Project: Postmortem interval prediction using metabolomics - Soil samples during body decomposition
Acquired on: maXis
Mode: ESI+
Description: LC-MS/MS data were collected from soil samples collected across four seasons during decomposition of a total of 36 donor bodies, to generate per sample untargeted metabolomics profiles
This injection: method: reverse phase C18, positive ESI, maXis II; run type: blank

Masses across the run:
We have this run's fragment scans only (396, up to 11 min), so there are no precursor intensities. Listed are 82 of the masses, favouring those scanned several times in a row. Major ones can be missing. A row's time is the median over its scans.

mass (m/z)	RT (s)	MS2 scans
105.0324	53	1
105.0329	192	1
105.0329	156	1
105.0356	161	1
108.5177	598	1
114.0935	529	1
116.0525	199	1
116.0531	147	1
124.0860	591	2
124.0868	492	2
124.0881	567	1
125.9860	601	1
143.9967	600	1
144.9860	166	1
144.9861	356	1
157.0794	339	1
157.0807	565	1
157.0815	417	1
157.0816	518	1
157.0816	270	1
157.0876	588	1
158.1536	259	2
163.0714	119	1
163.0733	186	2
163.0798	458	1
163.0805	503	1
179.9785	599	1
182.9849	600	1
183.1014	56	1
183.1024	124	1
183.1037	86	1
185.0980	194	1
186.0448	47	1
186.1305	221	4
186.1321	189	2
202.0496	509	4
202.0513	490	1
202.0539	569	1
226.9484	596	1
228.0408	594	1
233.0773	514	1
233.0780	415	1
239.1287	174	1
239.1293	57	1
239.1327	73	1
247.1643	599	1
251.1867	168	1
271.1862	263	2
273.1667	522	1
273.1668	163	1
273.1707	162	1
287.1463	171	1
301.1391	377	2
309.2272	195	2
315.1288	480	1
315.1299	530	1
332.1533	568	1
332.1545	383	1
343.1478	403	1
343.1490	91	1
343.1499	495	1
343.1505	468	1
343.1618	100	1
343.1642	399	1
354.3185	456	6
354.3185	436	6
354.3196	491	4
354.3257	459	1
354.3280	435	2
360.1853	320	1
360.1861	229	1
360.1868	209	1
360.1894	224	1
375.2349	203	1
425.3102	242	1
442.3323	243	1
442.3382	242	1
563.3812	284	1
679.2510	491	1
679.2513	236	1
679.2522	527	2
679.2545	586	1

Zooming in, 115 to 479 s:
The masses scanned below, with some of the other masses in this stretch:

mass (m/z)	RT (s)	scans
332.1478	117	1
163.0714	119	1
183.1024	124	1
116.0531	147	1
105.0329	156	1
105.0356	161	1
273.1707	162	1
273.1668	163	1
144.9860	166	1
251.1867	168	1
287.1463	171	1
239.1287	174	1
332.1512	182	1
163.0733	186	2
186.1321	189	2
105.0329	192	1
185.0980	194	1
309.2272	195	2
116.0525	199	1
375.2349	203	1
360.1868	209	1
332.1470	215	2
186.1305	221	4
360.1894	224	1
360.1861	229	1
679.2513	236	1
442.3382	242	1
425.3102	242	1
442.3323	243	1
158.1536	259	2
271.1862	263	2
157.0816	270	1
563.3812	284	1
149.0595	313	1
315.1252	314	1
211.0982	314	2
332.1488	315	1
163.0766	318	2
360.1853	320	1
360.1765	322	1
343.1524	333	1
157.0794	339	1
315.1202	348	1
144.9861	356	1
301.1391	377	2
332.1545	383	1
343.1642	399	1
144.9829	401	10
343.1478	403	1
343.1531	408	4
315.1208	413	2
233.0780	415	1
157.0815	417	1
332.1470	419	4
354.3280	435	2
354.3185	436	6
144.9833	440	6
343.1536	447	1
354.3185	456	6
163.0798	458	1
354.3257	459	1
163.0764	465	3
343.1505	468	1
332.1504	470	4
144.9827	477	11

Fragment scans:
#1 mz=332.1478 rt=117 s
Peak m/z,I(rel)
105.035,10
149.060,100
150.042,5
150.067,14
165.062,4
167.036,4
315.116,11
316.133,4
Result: Diethylene glycol dibenzoate, O=C(OCCOCCOC(=O)c1ccccc1)c1ccccc1; C18H18O5, [M+NH4]+. No standard was run. Likely class: Benzene and substituted derivatives.
Structure candidates for C18H18O5 [M+NH4]+, most likely first:
  95% Diethylene glycol dibenzoate, O=C(OCCOCCOC(=O)c1ccccc1)c1ccccc1
  5% none of these
Annotated peaks:
  167.036 C8H7O4+
  149.060 C9H9O2+ (piece *CCOC(=O)c1ccccc1)
  105.035 C7H5O+ benzoyl

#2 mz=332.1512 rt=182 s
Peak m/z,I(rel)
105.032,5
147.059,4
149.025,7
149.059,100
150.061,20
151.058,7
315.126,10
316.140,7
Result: Diethylene glycol dibenzoate, O=C(OCCOCCOC(=O)c1ccccc1)c1ccccc1; C18H18O5, [M+NH4]+. No standard was run. Likely class: Benzene and substituted derivatives.
Structure candidates for C18H18O5 [M+NH4]+, most likely first:
  94% Diethylene glycol dibenzoate, O=C(OCCOCCOC(=O)c1ccccc1)c1ccccc1
  6% none of these
Annotated peaks:
  315.126 C18H19O5+
  151.058 C5H11O5+
  149.059 C9H9O2+ (piece *CCOC(=O)c1ccccc1)
  149.025 C8H5O3+
  105.032 C7H5O+ benzoyl

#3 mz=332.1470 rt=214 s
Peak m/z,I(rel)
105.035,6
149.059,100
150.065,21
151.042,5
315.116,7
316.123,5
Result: Diethylene glycol dibenzoate, O=C(OCCOCCOC(=O)c1ccccc1)c1ccccc1; C18H18O5, [M+NH4]+. No standard was run. Likely class: Benzene and substituted derivatives.
Structure candidates for C18H18O5 [M+NH4]+, most likely first:
  96% Diethylene glycol dibenzoate, O=C(OCCOCCOC(=O)c1ccccc1)c1ccccc1
  4% none of these
Annotated peaks:
  149.059 C9H9O2+ (piece *CCOC(=O)c1ccccc1)
  105.035 C7H5O+ benzoyl

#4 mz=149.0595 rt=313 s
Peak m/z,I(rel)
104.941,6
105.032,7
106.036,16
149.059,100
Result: Ion formula probably C9H9O2+. May be an in-source fragment.

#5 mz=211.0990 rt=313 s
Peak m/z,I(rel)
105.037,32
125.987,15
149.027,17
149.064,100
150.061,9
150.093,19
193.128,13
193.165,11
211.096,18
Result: Tentative formulas, best first: C8H19O4S+ 0.12.

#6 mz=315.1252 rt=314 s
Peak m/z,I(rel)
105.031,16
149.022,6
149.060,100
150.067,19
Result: Likely Diethylene glycol dibenzoate, O=C(OCCOCCOC(=O)c1ccccc1)c1ccccc1 (C18H18O5, [M+H]+).
Structure candidates for C18H18O5 [M+H]+, most likely first:
  88% Diethylene glycol dibenzoate, O=C(OCCOCCOC(=O)c1ccccc1)c1ccccc1
  12% none of these
Annotated peaks:
  149.060 C9H9O2+ (piece *CCOC(=O)c1ccccc1)
  149.022 C8H5O3+

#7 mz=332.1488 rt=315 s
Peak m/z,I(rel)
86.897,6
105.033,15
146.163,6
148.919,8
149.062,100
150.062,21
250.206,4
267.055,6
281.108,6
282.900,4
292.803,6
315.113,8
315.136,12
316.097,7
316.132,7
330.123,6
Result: Composition C18H22NO5+; not identified further. This scan alone may not settle the call. Some main peaks are unassigned, so the spectrum may be mixed.

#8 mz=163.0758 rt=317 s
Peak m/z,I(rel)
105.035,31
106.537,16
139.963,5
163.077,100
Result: Composition C10H11O2+; not identified further. This scan alone may not settle the call.

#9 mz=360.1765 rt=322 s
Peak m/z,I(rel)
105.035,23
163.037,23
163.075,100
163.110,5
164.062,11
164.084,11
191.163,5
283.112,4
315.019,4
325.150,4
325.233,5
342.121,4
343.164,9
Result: [M+NH4]+ of C20H22O5; best candidate, uncertain: Di(propylene glycol) dibenzoate, CC(COCC(C)OC(=O)c1ccccc1)OC(=O)c1ccccc1.
Structure candidates for C20H22O5 [M+NH4]+, most likely first:
  53% Di(propylene glycol) dibenzoate, CC(COCC(C)OC(=O)c1ccccc1)OC(=O)c1ccccc1
  47% none of these
Annotated peaks:
  163.110 C11H15O+
  163.075 C10H11O2+
  163.037 C9H7O3+
  105.035 C7H5O+

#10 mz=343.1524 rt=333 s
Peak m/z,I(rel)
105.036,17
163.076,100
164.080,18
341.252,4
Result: [M+H]+ of C20H22O5; best candidate, uncertain: Di(propylene glycol) dibenzoate, CC(COCC(C)OC(=O)c1ccccc1)OC(=O)c1ccccc1. This scan alone may not settle the call.
Structure candidates for C20H22O5 [M+H]+, most likely first:
  50% Di(propylene glycol) dibenzoate, CC(COCC(C)OC(=O)c1ccccc1)OC(=O)c1ccccc1
  6% 3-(3-benzoyloxypropoxy)propyl benzoate, O=C(OCCCOCCCOC(=O)c1ccccc1)c1ccccc1
  6% 2-(2-benzoyloxypropoxy)propyl benzoate, CC(COC(=O)c1ccccc1)OCC(C)OC(=O)c1ccccc1
  38% none of these
Annotated peaks:
  163.076 C10H11O2+

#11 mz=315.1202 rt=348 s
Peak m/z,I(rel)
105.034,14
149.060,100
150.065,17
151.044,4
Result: Likely Diethylene glycol dibenzoate, O=C(OCCOCCOC(=O)c1ccccc1)c1ccccc1 (C18H18O5, [M+H]+). This scan alone may not settle the call.
Structure candidates for C18H18O5 [M+H]+, most likely first:
  86% Diethylene glycol dibenzoate, O=C(OCCOCCOC(=O)c1ccccc1)c1ccccc1
  14% none of these
Annotated peaks:
  149.060 C9H9O2+ (piece *CCOC(=O)c1ccccc1)
  105.034 C7H5O+ benzoyl

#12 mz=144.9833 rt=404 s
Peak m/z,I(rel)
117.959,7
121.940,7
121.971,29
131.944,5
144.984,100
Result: Composition C5H2N2NaS+; not identified further. This scan alone may not settle the call.

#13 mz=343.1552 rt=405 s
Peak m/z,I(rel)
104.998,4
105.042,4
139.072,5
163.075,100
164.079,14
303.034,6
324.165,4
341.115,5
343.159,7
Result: Likely Di(propylene glycol) dibenzoate, CC(COCC(C)OC(=O)c1ccccc1)OC(=O)c1ccccc1 (C20H22O5, [M+H]+).
Structure candidates for C20H22O5 [M+H]+, most likely first:
  76% Di(propylene glycol) dibenzoate, CC(COCC(C)OC(=O)c1ccccc1)OC(=O)c1ccccc1
  24% none of these
Annotated peaks:
  163.075 C10H11O2+ (piece *CC(C)OC(=O)c1ccccc1)

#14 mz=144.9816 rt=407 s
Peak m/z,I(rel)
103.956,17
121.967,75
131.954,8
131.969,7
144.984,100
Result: Reads as inorganic or metal-containing ion.

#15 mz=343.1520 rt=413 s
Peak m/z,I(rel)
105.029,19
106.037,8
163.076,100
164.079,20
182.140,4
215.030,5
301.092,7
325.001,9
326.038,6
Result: Likely Di(propylene glycol) dibenzoate, CC(COCC(C)OC(=O)c1ccccc1)OC(=O)c1ccccc1 or a close isomer (C20H22O5, [M+H]+). Likely class: Benzene and substituted derivatives. This scan alone may not settle the call.
Structure candidates for C20H22O5 [M+H]+, most likely first:
  39% Di(propylene glycol) dibenzoate, CC(COCC(C)OC(=O)c1ccccc1)OC(=O)c1ccccc1
  9% 2-(2-benzoyloxypropoxy)propyl benzoate, CC(COC(=O)c1ccccc1)OCC(C)OC(=O)c1ccccc1
  8% 3-(3-benzoyloxypropoxy)propyl benzoate, O=C(OCCCOCCCOC(=O)c1ccccc1)c1ccccc1
  7% 2-(1-benzoyloxypropan-2-yloxy)propyl benzoate, CC(COC(=O)c1ccccc1)OC(C)COC(=O)c1ccccc1
  37% none of these
Annotated peaks:
  163.076 C10H11O2+

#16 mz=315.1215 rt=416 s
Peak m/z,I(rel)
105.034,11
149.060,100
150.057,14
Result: Diethylene glycol dibenzoate, O=C(OCCOCCOC(=O)c1ccccc1)c1ccccc1; C18H18O5, [M+H]+. No standard was run.
Structure candidates for C18H18O5 [M+H]+, most likely first:
  93% Diethylene glycol dibenzoate, O=C(OCCOCCOC(=O)c1ccccc1)c1ccccc1
  7% none of these
Annotated peaks:
  149.060 C9H9O2+ (piece *CCOC(=O)c1ccccc1)
  105.034 C7H5O+ benzoyl

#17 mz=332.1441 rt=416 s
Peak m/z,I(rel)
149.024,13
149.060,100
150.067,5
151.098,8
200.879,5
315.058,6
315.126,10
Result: [M+NH4]+ of C18H18O5; best candidate, uncertain: Diethylene glycol dibenzoate, O=C(OCCOCCOC(=O)c1ccccc1)c1ccccc1.
Structure candidates for C18H18O5 [M+NH4]+, most likely first:
  65% Diethylene glycol dibenzoate, O=C(OCCOCCOC(=O)c1ccccc1)c1ccccc1
  35% none of these
Annotated peaks:
  315.126 C18H19O5+
  151.098 C6H15O4+
  149.060 C9H9O2+
  149.024 C8H5O3+

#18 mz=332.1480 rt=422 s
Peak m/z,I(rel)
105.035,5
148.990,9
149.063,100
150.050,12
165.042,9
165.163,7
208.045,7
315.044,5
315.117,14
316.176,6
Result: Ion formula probably C18H22NO5+. This scan alone may not settle the call. Some main peaks are unassigned, so the spectrum may be mixed.

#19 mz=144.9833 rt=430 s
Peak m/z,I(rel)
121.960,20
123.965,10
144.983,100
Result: Composition C5H2N2NaS+; not identified further. This scan alone may not settle the call.

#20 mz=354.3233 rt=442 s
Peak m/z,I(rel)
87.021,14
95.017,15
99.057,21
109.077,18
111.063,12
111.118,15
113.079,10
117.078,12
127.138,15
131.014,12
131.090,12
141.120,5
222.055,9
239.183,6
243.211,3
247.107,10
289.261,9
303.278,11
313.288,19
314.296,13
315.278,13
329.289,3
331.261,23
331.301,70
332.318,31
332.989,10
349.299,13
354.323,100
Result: By mass alone: 111.118 C8H15+, 109.077 C6H9N2+.

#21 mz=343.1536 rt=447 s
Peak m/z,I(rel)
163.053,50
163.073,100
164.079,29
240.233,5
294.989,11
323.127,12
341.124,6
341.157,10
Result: Ion formula probably C20H23O5+. Some main peaks are unassigned, so the spectrum may be mixed.

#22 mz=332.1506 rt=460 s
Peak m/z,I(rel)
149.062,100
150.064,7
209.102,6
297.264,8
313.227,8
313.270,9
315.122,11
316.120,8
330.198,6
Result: Composition C18H22NO5+; not identified further. This scan alone may not settle the call. Some main peaks are unassigned, so the spectrum may be mixed.

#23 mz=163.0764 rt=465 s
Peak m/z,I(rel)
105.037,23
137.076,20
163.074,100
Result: Composition C10H11O2+; not identified further. This scan alone may not settle the call.

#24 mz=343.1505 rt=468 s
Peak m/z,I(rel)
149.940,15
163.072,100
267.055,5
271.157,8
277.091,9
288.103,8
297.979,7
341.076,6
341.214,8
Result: Composition C20H23O5+; not identified further. This scan alone may not settle the call. Some main peaks are unassigned, so the spectrum may be mixed.

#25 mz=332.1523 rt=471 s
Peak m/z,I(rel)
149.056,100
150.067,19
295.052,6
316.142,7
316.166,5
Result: Ion formula probably C18H22NO5+. This scan alone may not settle the call. Some main peaks are unassigned, so the spectrum may be mixed.

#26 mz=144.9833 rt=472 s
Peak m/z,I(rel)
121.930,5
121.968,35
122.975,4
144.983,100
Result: Ion formula probably C5H2N2NaS+.

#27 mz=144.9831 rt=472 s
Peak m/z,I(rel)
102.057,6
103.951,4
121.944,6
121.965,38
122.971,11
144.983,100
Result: Ion formula probably C5H2N2NaS+.

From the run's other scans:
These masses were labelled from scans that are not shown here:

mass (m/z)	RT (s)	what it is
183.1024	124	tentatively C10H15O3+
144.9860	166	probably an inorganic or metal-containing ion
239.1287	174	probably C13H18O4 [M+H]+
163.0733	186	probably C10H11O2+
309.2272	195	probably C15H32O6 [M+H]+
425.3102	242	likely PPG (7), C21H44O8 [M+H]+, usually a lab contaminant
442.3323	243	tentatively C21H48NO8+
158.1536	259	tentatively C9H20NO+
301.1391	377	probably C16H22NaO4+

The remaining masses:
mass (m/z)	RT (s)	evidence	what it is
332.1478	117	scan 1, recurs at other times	Diethylene glycol dibenzoate, C18H18O5 [M+NH4]+, usually a lab contaminant (perhaps background, or a peak's tail)
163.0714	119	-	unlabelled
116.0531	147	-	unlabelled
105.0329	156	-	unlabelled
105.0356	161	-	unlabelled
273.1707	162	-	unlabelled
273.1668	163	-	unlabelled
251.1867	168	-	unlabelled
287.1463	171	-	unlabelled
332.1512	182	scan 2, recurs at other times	Diethylene glycol dibenzoate, C18H18O5 [M+NH4]+, usually a lab contaminant (perhaps background, or a peak's tail)
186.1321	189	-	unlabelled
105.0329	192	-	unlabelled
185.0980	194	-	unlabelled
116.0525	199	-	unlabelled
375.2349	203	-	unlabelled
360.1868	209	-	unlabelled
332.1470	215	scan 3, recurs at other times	Diethylene glycol dibenzoate, C18H18O5 [M+NH4]+, usually a lab contaminant (perhaps background, or a peak's tail)
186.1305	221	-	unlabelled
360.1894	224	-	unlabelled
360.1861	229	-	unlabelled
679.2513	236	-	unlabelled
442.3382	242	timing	probably [M+NH4]+ of the molecule that gives 425.3102 (likely PPG (7)), usually a lab contaminant
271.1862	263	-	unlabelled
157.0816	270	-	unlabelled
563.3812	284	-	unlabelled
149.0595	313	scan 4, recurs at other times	tentatively C9H9O2+ (perhaps background, or a peak's tail)
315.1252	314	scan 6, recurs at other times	likely Diethylene glycol dibenzoate, C18H18O5 [M+H]+, usually a lab contaminant (perhaps background, or a peak's tail)
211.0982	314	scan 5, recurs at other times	unlabelled (perhaps background, or a peak's tail)
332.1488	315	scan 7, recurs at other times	probably C18H22NO5+ (the spectrum may be mixed) (perhaps background, or a peak's tail)
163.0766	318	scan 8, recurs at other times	probably C10H11O2+ (perhaps background, or a peak's tail)
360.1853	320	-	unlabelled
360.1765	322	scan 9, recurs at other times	tentatively Di(propylene glycol) dibenzoate, C20H22O5 [M+NH4]+, usually a lab contaminant (perhaps background, or a peak's tail)
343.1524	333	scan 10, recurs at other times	tentatively Di(propylene glycol) dibenzoate, C20H22O5 [M+H]+, usually a lab contaminant (perhaps background, or a peak's tail)
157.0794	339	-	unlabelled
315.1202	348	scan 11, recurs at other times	likely Diethylene glycol dibenzoate, C18H18O5 [M+H]+, usually a lab contaminant (perhaps background, or a peak's tail)
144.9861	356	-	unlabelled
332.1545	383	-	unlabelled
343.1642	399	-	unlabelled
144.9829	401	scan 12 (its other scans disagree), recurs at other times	probably C5H2N2NaS+ (perhaps background, or a peak's tail)
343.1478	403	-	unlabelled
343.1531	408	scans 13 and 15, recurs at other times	likely Di(propylene glycol) dibenzoate, C20H22O5 [M+H]+, usually a lab contaminant (perhaps background, or a peak's tail)
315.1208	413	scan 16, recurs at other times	Diethylene glycol dibenzoate, C18H18O5 [M+H]+, usually a lab contaminant (perhaps background, or a peak's tail)
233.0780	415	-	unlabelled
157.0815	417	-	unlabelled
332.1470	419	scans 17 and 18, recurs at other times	tentatively Diethylene glycol dibenzoate, C18H18O5 [M+NH4]+, usually a lab contaminant (perhaps background, or a peak's tail)
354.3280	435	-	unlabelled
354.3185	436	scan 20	unlabelled
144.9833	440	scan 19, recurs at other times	probably C5H2N2NaS+ (perhaps background, or a peak's tail)
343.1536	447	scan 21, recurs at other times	tentatively C20H23O5+ (the spectrum may be mixed) (perhaps background, or a peak's tail)
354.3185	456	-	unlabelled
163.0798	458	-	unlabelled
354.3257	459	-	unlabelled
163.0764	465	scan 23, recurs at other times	probably C10H11O2+ (perhaps background, or a peak's tail)
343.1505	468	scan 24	probably C20H23O5+ (the spectrum may be mixed)
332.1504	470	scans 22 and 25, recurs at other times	probably C18H22NO5+ (the spectrum may be mixed) (perhaps background, or a peak's tail)
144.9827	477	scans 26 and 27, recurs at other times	tentatively C5H2N2NaS+ (perhaps background, or a peak's tail)

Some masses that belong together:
- At 242 s, 2 masses probably come from one molecule, likely PPG (7) (C21H44O8), usually a lab contaminant: 425.3102 [M+H]+ and 442.3382 [M+NH4]+.